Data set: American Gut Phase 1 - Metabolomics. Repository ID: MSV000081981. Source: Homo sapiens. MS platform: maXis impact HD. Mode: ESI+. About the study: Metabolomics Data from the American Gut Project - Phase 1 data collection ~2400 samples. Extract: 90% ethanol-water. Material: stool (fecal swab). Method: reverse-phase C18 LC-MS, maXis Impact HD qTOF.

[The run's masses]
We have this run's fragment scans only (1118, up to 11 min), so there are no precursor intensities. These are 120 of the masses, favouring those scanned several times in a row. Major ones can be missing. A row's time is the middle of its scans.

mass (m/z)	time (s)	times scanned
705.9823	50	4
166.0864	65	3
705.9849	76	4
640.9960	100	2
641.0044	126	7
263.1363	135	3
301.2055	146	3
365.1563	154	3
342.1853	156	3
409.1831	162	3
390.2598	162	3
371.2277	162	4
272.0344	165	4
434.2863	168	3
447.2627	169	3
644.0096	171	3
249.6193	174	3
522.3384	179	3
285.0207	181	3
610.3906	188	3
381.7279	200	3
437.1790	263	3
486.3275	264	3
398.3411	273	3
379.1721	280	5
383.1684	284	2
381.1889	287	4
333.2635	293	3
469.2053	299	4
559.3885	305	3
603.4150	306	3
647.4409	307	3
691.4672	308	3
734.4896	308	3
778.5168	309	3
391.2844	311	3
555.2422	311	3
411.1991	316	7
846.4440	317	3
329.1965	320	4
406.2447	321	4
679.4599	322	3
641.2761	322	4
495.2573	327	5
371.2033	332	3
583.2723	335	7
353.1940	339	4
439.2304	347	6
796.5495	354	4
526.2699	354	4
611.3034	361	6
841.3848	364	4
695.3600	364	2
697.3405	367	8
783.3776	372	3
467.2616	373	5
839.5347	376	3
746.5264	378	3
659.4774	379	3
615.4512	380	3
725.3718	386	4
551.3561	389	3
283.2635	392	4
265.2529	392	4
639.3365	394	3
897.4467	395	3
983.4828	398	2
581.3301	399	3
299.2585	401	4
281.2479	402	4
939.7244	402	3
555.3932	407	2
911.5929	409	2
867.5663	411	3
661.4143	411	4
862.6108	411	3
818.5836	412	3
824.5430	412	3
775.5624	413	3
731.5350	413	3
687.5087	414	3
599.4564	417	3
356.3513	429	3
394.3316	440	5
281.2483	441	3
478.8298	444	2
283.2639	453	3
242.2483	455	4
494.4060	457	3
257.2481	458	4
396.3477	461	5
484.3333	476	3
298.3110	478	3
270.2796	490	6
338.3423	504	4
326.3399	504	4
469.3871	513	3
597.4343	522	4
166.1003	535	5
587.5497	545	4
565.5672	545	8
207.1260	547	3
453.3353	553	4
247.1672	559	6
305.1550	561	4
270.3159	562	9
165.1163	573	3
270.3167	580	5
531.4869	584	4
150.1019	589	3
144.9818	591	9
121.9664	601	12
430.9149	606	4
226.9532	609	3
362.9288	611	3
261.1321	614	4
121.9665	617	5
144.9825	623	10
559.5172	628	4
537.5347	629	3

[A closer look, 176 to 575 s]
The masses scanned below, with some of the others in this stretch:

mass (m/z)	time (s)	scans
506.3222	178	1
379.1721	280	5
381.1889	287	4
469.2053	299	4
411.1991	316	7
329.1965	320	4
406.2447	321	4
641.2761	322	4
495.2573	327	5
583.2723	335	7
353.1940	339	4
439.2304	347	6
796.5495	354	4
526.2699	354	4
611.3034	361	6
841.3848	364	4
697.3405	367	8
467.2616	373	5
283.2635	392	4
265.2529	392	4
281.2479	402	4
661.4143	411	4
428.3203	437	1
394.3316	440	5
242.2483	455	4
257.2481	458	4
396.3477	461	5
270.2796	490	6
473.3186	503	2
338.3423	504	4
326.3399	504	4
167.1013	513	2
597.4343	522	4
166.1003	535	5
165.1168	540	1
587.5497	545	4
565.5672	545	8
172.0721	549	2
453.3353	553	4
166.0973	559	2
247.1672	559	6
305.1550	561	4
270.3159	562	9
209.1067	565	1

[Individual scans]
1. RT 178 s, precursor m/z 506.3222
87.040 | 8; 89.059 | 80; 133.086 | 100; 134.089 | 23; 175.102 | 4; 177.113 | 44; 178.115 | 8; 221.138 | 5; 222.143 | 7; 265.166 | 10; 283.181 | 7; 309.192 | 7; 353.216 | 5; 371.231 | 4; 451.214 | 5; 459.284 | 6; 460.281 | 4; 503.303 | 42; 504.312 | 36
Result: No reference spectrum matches. Formula: undetermined. Fragments with one fitting formula: 133.086 C6H13O3+, 89.059 C4H9O2+. Commonly read as 133.086 (polyethylene glycol unit), 89.059 (polyethylene glycol unit), though other structures fit.

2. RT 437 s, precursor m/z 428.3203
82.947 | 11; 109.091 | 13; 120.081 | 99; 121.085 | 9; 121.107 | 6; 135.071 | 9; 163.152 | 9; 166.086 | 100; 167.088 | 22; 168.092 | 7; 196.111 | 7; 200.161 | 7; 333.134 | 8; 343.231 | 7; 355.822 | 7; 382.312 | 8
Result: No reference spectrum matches. Candidate ion formulas, none certain: C24H46NO3S+ 0.33. Fragments with one fitting formula: 120.081 C8H10N+. Commonly read as 120.081 (phenylalanine immonium), though other structures fit.

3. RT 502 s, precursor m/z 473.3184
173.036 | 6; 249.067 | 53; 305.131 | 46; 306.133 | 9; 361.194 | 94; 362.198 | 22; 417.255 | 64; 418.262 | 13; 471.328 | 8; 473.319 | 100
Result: C29H46O3P+; most likely C29H45O3P as [M+H]+. No structure assigned. Estimated probability 0.93. Likely class: Benzene and substituted derivatives.
Peak assignments: 473.319 C29H46O3P+ precursor; 418.262 C25H39O3P+•; 417.255 C25H38O3P+ loss of C4H8; 361.194 C21H30O3P+; 305.131 C17H22O3P+; 249.067 C13H14O3P+; 173.036 C7H10O3P+
Ranked candidates for C29H45O3P [M+H]+: CC(C)(C)c1ccc(OP(C)(=O)Oc2ccc(C(C)(C)C)cc2C(C)(C)C)c(C(C)(C)C)c1 0.25; bis(2,4-ditert-butylphenyl) methyl phosphite, COP(Oc1ccc(C(C)(C)C)cc1C(C)(C)C)Oc1ccc(C(C)(C)C)cc1C(C)(C)C 0.14; Cc1cc(C(C)(C)C)c(OP(O)Oc2ccc(C(C)(C)C)cc2C(C)(C)C)c(C(C)(C)C)c1 0.11; none of these 0.50

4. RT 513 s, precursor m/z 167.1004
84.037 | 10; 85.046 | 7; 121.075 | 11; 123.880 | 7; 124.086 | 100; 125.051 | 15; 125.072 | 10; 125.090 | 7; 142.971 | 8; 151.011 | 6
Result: Tentative composition C8H12N3O+. The selected precursor is its M+1 isotope peak. Estimated probability 0.75.

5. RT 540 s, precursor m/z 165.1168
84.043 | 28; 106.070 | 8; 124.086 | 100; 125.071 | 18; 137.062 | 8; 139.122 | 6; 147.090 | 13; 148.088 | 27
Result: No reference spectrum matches. Formula: undetermined.

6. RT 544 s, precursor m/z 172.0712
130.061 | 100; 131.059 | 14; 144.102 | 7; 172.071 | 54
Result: C6H10N3O3+; most likely C6H9N3O3 as [M+H]+. No structure assigned. Estimated probability 0.90.
Peak assignments: 172.071 C6H10N3O3+ precursor; 130.061 C4H8N3O2+ loss of C2H2O

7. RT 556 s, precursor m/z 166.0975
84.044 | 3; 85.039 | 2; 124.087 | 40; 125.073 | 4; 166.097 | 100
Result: C8H12N3O+; most likely C8H11N3O as [M+H]+. No structure assigned. Estimated probability 0.97. Likely class: Organonitrogen compounds.
Peak assignments: 166.097 C8H12N3O+ precursor; 124.087 C6H10N3+ loss of C2H2O; 85.039 C3H5N2O+ loss of C5H7N; 84.044 C4H6NO+ loss of C4H6N2
Ranked candidates for C8H11N3O [M+H]+: N-(4,6-dimethylpyrimidin-2-yl)acetamide, CC(=O)Nc1nc(C)cc(C)n1 0.05; N-(2,5-dimethylpyrimidin-4-yl)acetamide, CC(=O)Nc1nc(C)ncc1C (in silico) 0.05; none of these 0.90

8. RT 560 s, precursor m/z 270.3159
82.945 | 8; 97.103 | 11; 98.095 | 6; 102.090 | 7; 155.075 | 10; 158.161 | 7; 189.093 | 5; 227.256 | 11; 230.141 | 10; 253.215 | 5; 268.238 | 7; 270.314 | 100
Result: Tentative composition C18H40N+.

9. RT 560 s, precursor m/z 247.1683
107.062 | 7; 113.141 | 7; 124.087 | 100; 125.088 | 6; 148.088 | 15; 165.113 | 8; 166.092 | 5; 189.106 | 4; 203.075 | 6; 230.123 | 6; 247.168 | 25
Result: Tentative composition C16H23O2+. This scan alone may not settle the call. Some main peaks are unassigned, so the spectrum may be mixed.

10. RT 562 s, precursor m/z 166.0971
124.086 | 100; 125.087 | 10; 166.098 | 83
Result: C8H12N3O+; most likely C8H11N3O as [M+H]+. No structure assigned. This scan alone may not settle the call. Estimated probability 0.79.
Peak assignments: 166.098 C8H12N3O+ precursor; 124.086 C6H10N3+ loss of C2H2O
Ranked candidates for C8H11N3O [M+H]+: N-(2,5-dimethylpyrimidin-4-yl)acetamide, CC(=O)Nc1nc(C)ncc1C (in silico) 0.06; N-(2,6-dimethylpyrimidin-4-yl)acetamide, CC(=O)Nc1cc(C)nc(C)n1 (in silico) 0.04; N-(4,6-dimethylpyrimidin-2-yl)acetamide, CC(=O)Nc1nc(C)cc(C)n1 0.04; none of these 0.86

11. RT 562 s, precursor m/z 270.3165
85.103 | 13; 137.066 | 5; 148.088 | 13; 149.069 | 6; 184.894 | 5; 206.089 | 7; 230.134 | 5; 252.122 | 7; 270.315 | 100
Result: The ion is C18H40N+. This scan alone may not settle the call.

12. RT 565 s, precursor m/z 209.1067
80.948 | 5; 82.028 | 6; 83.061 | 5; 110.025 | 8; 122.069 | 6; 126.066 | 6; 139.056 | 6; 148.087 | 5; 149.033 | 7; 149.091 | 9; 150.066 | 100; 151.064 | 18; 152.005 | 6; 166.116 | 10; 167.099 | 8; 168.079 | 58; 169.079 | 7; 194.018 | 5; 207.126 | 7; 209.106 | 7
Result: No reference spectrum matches. Formula: undetermined.

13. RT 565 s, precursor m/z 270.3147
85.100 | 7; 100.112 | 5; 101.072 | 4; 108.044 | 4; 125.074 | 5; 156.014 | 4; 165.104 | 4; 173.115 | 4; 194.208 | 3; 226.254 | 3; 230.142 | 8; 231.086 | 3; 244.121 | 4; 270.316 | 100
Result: Tentative composition C18H40N+.

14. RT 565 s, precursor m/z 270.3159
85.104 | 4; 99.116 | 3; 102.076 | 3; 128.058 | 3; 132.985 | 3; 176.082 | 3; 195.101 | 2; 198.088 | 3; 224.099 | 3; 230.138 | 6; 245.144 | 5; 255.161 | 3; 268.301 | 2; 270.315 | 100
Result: Tentative composition C18H40N+.

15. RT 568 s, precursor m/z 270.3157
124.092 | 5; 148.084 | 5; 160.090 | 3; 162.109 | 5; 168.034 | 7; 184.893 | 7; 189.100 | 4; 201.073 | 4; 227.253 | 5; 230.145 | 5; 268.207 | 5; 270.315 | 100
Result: Tentative composition C18H40N+.

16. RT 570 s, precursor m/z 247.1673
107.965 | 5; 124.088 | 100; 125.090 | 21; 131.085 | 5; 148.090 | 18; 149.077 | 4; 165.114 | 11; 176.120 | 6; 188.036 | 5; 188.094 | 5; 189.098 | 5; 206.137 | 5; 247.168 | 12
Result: Tentative composition C12H19N6+. This scan alone may not settle the call. Estimated probability 0.90.
Peak assignments: 247.168 C12H19N6+ precursor; 188.094 C9H10N5+ loss of C3H9N; 124.088 C6H10N3+

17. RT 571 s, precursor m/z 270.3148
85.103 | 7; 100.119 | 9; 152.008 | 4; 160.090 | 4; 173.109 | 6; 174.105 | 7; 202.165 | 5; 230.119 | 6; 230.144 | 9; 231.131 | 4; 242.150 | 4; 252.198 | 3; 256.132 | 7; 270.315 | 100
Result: Tentative composition C18H40N+.

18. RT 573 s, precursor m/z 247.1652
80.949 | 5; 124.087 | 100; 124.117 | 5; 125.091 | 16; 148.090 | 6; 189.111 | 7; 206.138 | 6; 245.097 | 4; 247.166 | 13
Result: The ion is C12H19N6+. This scan alone may not settle the call. Estimated probability 0.95.
Peak assignments: 247.166 C12H19N6+ precursor; 124.087 C6H10N3+

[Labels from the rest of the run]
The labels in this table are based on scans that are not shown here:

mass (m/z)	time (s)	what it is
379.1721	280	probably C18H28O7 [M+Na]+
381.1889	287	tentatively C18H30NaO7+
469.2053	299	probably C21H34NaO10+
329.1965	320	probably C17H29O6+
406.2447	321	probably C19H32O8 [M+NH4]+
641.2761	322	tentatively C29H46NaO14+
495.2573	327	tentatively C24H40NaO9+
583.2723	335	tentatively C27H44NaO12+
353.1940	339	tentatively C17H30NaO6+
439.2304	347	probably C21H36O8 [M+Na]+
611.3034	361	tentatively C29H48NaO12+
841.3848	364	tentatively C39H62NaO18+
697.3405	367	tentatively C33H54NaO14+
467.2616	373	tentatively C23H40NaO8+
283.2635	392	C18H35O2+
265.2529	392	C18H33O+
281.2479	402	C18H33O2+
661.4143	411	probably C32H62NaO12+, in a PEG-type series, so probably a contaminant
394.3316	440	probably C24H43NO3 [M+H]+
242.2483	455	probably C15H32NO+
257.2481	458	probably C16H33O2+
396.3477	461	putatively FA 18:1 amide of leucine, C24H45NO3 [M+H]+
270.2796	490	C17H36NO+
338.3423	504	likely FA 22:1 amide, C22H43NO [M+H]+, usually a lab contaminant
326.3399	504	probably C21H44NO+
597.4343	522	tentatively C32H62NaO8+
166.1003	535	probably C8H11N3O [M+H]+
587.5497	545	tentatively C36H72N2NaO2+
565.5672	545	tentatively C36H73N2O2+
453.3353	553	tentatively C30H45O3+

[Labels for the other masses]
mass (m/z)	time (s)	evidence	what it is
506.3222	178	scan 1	unknown
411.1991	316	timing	probably [M+Na]+ of the molecule that gives 406.2447 (C19H32O8)
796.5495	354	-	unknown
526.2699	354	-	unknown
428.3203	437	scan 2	unknown
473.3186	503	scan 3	probably C29H45O3P [M+H]+
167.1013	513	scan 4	perhaps an isotope peak of C8H12N3O+
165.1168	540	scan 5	unknown
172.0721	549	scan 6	probably C6H9N3O3 [M+H]+
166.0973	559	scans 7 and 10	probably C8H11N3O [M+H]+
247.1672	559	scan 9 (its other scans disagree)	tentatively C16H23O2+ (the spectrum may be mixed)
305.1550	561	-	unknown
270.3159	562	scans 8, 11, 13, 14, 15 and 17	tentatively C18H40N+
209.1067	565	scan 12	unknown

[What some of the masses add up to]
- At 321 s, 2 masses probably come from one molecule, C19H32O8: 406.2447 [M+NH4]+ and 411.1991 [M+Na]+.